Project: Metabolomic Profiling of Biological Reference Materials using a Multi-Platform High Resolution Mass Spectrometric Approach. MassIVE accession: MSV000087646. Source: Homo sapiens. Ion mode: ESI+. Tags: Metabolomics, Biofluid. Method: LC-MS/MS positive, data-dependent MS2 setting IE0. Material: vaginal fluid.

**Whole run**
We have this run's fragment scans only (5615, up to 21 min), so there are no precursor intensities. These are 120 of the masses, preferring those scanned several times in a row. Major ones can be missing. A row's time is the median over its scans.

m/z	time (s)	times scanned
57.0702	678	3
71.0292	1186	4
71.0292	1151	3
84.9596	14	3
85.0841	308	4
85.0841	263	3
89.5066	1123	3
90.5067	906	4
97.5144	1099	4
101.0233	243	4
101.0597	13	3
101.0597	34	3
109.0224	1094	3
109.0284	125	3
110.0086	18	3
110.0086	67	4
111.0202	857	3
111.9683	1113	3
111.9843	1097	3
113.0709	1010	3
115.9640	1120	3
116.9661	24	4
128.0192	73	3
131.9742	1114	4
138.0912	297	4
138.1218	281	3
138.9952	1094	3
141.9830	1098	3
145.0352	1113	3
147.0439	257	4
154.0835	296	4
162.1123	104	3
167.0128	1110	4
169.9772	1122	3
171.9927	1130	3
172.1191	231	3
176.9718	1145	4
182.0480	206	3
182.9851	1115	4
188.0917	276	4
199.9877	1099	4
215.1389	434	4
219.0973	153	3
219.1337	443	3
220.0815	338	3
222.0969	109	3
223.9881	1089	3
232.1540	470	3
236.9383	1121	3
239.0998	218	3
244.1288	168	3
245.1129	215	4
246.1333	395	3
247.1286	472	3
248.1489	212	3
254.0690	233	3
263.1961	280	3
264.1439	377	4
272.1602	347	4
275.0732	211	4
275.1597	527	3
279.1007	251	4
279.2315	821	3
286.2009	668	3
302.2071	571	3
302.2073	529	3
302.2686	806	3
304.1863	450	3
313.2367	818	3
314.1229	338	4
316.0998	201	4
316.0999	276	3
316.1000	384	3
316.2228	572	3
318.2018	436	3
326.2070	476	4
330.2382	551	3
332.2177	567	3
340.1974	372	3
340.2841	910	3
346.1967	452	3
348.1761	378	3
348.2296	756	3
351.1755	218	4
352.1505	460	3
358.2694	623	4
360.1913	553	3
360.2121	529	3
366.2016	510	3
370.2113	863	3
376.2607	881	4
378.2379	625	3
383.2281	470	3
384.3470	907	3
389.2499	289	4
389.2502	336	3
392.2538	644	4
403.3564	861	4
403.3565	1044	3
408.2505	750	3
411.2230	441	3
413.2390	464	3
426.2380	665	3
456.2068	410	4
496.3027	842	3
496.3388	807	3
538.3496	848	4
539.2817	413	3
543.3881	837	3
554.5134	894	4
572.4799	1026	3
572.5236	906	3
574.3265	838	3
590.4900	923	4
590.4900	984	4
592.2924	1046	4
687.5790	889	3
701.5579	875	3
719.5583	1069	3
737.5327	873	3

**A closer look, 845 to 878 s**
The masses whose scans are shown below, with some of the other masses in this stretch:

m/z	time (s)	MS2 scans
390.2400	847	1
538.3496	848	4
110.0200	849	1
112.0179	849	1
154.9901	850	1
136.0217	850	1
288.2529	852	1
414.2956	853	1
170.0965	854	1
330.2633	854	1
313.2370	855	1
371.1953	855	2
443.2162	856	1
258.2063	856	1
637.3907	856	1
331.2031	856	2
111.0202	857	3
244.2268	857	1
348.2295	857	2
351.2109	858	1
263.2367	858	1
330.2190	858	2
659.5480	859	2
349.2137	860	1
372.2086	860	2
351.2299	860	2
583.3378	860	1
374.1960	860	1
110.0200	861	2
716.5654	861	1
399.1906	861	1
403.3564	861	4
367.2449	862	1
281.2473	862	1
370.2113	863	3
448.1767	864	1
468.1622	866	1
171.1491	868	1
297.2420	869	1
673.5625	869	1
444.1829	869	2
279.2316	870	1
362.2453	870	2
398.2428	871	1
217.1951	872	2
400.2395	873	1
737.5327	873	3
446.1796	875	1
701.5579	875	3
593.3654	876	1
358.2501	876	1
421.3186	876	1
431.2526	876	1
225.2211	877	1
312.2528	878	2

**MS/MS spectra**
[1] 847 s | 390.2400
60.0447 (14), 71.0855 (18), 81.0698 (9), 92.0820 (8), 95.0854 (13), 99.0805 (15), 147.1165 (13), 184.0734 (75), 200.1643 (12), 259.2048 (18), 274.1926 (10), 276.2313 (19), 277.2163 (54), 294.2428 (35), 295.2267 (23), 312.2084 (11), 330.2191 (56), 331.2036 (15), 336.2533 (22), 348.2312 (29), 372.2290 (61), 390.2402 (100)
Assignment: Losses from the precursor: H2O to 372.2290, C2H4O2 to 330.2191. Low-mass fragments fit 147.1165 C11H15+, 99.0805 C6H11O+, 95.0854 C7H11+, 81.0698 C6H9+, 71.0855 C5H11+, 60.0447 C2H6NO+. Tentative formulas, best first: C19H37NO5P+ 0.47; C24H33NNaO2+ 0.10. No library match.

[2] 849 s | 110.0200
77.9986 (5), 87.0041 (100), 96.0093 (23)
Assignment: Reads as inorganic or metal-containing ion.

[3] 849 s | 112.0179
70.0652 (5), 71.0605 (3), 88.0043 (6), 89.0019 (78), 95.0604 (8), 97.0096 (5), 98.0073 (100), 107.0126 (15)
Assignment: No formula scored well. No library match.

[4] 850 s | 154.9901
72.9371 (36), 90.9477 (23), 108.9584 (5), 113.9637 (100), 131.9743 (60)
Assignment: Reads as inorganic or metal-containing ion.

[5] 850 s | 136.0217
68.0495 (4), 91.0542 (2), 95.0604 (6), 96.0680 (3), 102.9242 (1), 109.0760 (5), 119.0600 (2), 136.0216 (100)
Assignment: Best ion formula, uncertain: C7H6NS+.

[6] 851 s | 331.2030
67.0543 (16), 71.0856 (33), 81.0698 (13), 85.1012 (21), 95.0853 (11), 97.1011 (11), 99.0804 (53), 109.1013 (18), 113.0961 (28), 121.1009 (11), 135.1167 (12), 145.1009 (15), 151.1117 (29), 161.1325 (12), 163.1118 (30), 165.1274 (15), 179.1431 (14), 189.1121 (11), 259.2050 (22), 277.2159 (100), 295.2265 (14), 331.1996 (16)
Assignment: Losses from the precursor: HCl to 295.2265. Low-mass fragments fit 165.1274 C11H17O+, 163.1118 C11H15O+, 161.1325 C12H17+, 151.1117 C10H15O+, 145.1009 C11H13+, 135.1167 C10H15+, 121.1009 C9H13+, 113.0961 C7H13O+, 109.1013 C8H13+, 99.0804 C6H11O+, 97.1011 C7H13+, 95.0853 C7H11+, 85.1012 C6H13+, 81.0698 C6H9+, 71.0856 C5H11+, 67.0543 C5H7+. Tentative formulas, best first: C19H32KO2+ 0.12. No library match.

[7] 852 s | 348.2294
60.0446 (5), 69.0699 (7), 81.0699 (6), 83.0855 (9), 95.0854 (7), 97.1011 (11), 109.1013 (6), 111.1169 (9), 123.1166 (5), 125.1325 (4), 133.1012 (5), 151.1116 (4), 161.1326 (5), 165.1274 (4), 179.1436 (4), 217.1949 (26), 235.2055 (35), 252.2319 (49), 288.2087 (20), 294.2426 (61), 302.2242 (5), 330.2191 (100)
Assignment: Losses from the precursor: H2O to 330.2191, C2H4O2 to 288.2087. Low-mass fragments fit 161.1326 C12H17+, 111.1169 C8H15+, 109.1013 C8H13+, 97.1011 C7H13+, 95.0854 C7H11+, 83.0855 C6H11+, 81.0699 C6H9+, 69.0699 C5H9+, 60.0446 C2H6NO+. Tentative formulas, best first: C18H35ClNO3+ 0.33. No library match.

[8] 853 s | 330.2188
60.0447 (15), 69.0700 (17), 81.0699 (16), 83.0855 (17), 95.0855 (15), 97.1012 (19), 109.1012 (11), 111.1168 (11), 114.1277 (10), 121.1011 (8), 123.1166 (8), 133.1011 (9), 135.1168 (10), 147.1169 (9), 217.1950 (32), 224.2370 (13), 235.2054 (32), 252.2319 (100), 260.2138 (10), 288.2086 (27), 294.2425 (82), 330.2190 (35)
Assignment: Losses from the precursor: HCl to 294.2425, C2H2O to 288.2086. Low-mass fragments fit 147.1169 C11H15+, 135.1168 C10H15+, 133.1011 C10H13+, 123.1166 C9H15+, 121.1011 C9H13+, 114.1277 C7H16N+, 111.1168 C8H15+, 109.1012 C8H13+, 97.1012 C7H13+, 95.0855 C7H11+, 83.0855 C6H11+, 81.0699 C6H9+, 69.0700 C5H9+, 60.0447 C2H6NO+. No formula scored well. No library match.

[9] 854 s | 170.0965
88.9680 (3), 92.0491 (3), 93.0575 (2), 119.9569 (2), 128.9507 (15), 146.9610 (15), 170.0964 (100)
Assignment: The ion is C12H12N+.

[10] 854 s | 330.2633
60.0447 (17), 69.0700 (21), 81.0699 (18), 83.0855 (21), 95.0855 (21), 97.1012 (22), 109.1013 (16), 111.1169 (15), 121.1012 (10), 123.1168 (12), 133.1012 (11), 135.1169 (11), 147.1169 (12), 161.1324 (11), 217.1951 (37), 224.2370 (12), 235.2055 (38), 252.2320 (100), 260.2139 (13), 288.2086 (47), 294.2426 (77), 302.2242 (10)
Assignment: Ion C18H36NO4+, likely [M+H]+ of C18H35NO4; structure open.
Peak assignments: 294.2426 = C18H32NO2+ loss of 2 H2O; 260.2139 = C18H28O+•; 252.2320 = C16H30NO+ loss of C2H6O3; 235.2055 = C16H27O+; 224.2370 = C15H30N+; 217.1951 = C16H25+; 161.1324 = C12H17+; 147.1169 = C11H15+; 135.1169 = C10H15+; 133.1012 = C10H13+; 123.1168 = C9H15+; 121.1012 = C9H13+; 111.1169 = C8H15+; 109.1013 = C8H13+; 97.1012 = C7H13+; 95.0855 = C7H11+; 83.0855 = C6H11+; 81.0699 = C6H9+; 69.0700 = C5H9+; 60.0447 = C2H6NO+

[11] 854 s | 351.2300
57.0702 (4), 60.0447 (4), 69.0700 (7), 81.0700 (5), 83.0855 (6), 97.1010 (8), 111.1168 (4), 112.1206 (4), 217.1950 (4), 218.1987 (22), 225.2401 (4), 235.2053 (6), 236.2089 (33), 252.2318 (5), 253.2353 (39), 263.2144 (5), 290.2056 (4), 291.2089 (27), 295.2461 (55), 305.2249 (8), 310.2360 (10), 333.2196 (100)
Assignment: Losses from the precursor: H2O to 333.2196, C2H4O2 to 291.2089. Low-mass fragments fit 97.1010 C7H13+, 83.0855 C6H11+, 69.0700 C5H9+. No formula scored well. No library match.

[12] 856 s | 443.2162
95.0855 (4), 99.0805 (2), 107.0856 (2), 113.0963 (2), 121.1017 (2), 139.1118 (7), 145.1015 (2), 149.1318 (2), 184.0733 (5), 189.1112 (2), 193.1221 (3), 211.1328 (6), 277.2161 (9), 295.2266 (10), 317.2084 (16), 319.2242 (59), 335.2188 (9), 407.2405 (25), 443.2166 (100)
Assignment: Losses from the precursor: HCl to 407.2405. Low-mass fragments fit 139.1118 C9H15O+, 95.0855 C7H11+. No formula scored well. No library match.

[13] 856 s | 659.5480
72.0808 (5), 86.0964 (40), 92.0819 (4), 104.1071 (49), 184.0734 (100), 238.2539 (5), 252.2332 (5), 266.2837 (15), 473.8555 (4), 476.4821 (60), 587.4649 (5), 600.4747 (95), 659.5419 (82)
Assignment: Losses from the precursor: C3H9N to 600.4747. Tentative formulas, best first: C37H76N2O5P+ 0.63. Top candidate: [M+H]+ of C37H75N2O5P. Under C37H76N2O5P+: assigned product ions: 600.4747 C34H67NO5P+, 476.4821 C32H62NO+, 266.2837 C18H36N+, 184.0734 C5H15NO4P+, 104.1071 C5H14NO+, 86.0964 C5H12N+, 72.0808 C4H10N+. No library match.

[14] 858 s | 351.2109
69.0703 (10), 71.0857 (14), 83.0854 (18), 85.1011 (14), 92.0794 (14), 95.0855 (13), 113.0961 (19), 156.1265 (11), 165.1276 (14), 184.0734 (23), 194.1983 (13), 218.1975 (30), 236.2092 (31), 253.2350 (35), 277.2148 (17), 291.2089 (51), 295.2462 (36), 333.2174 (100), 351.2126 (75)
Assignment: Losses from the precursor: H3PO4 to 253.2350. Low-mass fragments fit 165.1276 C11H17O+, 113.0961 C7H13O+, 95.0855 C7H11+, 85.1011 C6H13+, 83.0854 C6H11+, 71.0857 C5H11+, 69.0703 C5H9+. No formula scored well. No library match.

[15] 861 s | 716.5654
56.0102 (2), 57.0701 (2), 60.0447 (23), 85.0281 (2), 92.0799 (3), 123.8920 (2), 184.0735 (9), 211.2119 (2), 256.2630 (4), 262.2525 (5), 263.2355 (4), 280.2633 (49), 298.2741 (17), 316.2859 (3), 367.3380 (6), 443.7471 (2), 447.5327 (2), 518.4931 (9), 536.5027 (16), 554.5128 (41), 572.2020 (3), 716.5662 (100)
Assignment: Tentatively the lipid HexCer 34:1;O3 (C40H77NO9, [M+H]+).
Peak assignments: 716.5662 = C40H78NO9+ precursor; 554.5128 = C34H68NO4+; 536.5027 = C34H66NO3+; 518.4931 = C34H64NO2+; 298.2741 = C18H36NO2+; 280.2633 = C18H34NO+; 262.2525 = C18H32N+; 256.2630 = C16H34NO+; 85.0281 = C4H5O2+; 60.0447 = C2H6NO+; 57.0701 = C4H9+

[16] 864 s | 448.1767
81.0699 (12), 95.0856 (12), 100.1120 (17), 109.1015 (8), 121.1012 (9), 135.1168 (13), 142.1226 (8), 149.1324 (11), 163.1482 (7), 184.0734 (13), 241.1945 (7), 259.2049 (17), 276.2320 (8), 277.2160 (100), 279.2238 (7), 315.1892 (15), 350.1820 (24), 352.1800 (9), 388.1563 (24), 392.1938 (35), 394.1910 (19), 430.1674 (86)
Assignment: Losses from the precursor: H2O to 430.1674, C2H4O2 to 388.1563. Low-mass fragments fit 163.1482 C12H19+, 149.1324 C11H17+, 142.1226 C8H16NO+, 135.1168 C10H15+, 121.1012 C9H13+, 109.1015 C8H13+, 100.1120 C6H14N+, 95.0856 C7H11+, 81.0699 C6H9+. No formula scored well. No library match.

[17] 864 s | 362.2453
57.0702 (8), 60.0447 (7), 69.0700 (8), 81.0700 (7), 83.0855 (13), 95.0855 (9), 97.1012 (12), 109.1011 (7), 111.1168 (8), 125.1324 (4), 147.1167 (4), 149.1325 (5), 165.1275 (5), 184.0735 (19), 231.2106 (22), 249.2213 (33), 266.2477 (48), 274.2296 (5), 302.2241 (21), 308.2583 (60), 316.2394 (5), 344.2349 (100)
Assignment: Losses from the precursor: H2O to 344.2349, C2H4O2 to 302.2241. Low-mass fragments fit 149.1325 C11H17+, 111.1168 C8H15+, 109.1011 C8H13+, 97.1012 C7H13+, 95.0855 C7H11+, 83.0855 C6H11+, 81.0700 C6H9+, 69.0700 C5H9+, 60.0447 C2H6NO+, 57.0702 C4H9+. Tentative formulas, best first: C19H37ClNO3+ 0.32. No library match.

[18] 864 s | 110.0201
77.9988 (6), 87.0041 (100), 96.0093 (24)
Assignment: Reads as inorganic or metal-containing ion.

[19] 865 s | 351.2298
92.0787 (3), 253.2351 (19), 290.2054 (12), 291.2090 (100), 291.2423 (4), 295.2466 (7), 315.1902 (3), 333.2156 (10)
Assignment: Losses from the precursor: C2H4O2 to 291.2090. Tentative formulas, best first: C17H36O5P+ 0.11. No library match.

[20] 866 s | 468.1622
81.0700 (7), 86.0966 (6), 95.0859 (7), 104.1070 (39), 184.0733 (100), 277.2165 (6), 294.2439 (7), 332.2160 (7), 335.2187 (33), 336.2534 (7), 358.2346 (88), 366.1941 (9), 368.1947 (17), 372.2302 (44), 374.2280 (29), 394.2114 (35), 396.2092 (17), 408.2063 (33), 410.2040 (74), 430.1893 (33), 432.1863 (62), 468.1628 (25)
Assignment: Losses from the precursor: HCl to 432.1863. Low-mass fragments fit 104.1070 C5H14NO+, 95.0859 C7H11+, 86.0966 C5H12N+, 81.0700 C6H9+. Commonly read as 104.1070 (choline), though other structures fit. No formula scored well. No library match.

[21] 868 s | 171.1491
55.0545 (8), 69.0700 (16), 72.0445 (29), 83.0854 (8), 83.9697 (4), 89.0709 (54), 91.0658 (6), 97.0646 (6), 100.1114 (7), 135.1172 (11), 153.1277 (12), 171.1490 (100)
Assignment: [M+H]+ of C9H18N2O; a weak lead is 3-Cyclohexyl-1,1-dimethylurea, CN(C)C(=O)NC1CCCCC1 or something close to it.
Candidates for C9H18N2O [M+H]+, with the chance of each: 3-Cyclohexyl-1,1-dimethylurea, CN(C)C(=O)NC1CCCCC1: 0.30; none of these: 0.70
Peak assignments: 171.1490 = C9H19N2O+ precursor; 100.1114 = C6H14N+ loss of C3H5NO; 97.0646 = C6H9O+ loss of C3H10N2; 89.0709 = C3H9N2O+ loss of C6H10; 83.0854 = C6H11+ loss of C3H8N2O; 72.0445 = C3H6NO+ loss of C6H13N; 69.0700 = C5H9+; 55.0545 = C4H7+

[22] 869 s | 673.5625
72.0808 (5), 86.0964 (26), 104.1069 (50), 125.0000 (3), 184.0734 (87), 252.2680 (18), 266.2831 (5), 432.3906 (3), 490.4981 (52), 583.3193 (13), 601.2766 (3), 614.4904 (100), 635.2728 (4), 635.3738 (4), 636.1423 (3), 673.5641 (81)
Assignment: Probably SM 33:0;O2, C38H79N2O6P, as [M+H-H2O]+.
Peak assignments: 673.5641 = C38H78N2O5P+ precursor; 614.4904 = C35H69NO5P+ loss of C3H9N; 490.4981 = C33H64NO+; 252.2680 = C17H34N+; 184.0734 = C5H15NO4P+; 104.1069 = C5H14NO+; 86.0964 = C5H12N+; 72.0808 = C4H10N+

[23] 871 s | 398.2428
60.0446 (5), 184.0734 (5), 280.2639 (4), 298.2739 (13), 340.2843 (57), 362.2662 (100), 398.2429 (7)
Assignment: Losses from the precursor: HCl to 362.2662. Low-mass fragments fit 60.0446 C2H6NO+. No formula scored well. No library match.

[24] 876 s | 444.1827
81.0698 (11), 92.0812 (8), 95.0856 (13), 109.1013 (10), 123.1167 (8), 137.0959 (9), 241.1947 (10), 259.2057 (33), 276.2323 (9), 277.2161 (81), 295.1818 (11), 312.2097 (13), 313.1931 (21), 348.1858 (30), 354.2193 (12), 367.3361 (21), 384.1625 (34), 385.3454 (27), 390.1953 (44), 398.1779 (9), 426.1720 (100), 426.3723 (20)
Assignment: Best ion formula, uncertain: C20H37Cl3NO3+.
Peak assignments: 426.1720 = C20H35Cl3NO2+ loss of H2O; 398.1779 = C19H35Cl3NO+ loss of CH2O2; 390.1953 = C20H34Cl2NO2+; 384.1625 = C18H33Cl3NO+ loss of C2H4O2; 348.1858 = C18H32Cl2NO+ loss of C2H5ClO2; 313.1931 = C18H30ClO2+; 312.2097 = C18H31ClNO+; 295.1818 = C18H28ClO+; 241.1947 = C18H25+; 137.0959 = C9H13O+; 123.1167 = C9H15+; 109.1013 = C8H13+; 95.0856 = C7H11+; 81.0698 = C6H9+

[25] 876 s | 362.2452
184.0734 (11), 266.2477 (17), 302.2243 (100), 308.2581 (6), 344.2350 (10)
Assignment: Losses from the precursor: H2O to 344.2350, C2H4O2 to 302.2243. Tentative formulas, best first: C18H37NO4P+ 0.57. Top candidate: [M+H]+ of C18H36NO4P. Under C18H37NO4P+: fragment formulas: 344.2350 C18H35NO3P+, 266.2477 C17H32NO+, 184.0734 C5H15NO4P+. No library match.

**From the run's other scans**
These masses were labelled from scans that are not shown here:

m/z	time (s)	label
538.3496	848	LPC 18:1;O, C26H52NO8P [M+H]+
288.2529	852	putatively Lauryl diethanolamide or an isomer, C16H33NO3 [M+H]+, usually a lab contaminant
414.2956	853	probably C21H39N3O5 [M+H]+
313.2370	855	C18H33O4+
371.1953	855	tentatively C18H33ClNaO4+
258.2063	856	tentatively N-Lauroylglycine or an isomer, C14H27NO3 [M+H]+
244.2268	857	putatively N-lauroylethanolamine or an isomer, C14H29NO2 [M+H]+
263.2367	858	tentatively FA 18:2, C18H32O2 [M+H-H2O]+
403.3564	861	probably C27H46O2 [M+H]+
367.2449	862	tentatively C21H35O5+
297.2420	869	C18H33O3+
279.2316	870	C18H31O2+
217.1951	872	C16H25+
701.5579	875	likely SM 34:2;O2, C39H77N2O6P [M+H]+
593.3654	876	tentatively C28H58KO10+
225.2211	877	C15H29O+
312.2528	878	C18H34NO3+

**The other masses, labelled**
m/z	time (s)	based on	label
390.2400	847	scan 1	unassigned
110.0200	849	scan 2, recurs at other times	probably an inorganic or metal-containing ion (perhaps background, or a peak's tail)
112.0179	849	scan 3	unassigned
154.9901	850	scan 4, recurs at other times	probably an inorganic or metal-containing ion (perhaps background, or a peak's tail)
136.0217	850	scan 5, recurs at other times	tentatively C7H6NS+ (perhaps background, or a peak's tail)
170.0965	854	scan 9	probably C12H12N+
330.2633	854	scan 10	probably C18H35NO4 [M+H]+
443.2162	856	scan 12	unassigned
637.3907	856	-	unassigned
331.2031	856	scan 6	unassigned
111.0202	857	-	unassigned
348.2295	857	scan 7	unassigned
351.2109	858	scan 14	unassigned
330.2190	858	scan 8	unassigned
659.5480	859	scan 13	unassigned
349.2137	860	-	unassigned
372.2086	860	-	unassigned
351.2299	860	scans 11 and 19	unassigned
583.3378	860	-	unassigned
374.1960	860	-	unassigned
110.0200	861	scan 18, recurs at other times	probably an inorganic or metal-containing ion (perhaps background, or a peak's tail)
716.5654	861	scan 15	tentatively HexCer 34:1;O3, C40H77NO9 [M+H]+
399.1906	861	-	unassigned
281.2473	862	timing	probably [M+H]+ of the molecule that gives 263.2367 (tentatively FA 18:2)
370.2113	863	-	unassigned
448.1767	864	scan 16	unassigned
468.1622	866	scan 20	unassigned
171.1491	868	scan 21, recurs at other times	tentatively 3-Cyclohexyl-1,1-dimethylurea or an isomer, C9H18N2O [M+H]+ (perhaps background, or a peak's tail)
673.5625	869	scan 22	likely SM 33:0;O2, C38H79N2O6P [M+H-H2O]+
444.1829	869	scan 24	tentatively C20H37Cl3NO3+
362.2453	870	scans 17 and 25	unassigned
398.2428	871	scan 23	unassigned
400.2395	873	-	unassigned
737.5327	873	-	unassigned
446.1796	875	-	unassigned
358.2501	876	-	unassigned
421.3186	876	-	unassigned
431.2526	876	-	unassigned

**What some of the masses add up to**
- At 858 s, 2 masses probably come from one molecule, tentatively FA 18:2 (C18H32O2): 263.2367 [M+H-H2O]+ and 281.2473 [M+H]+.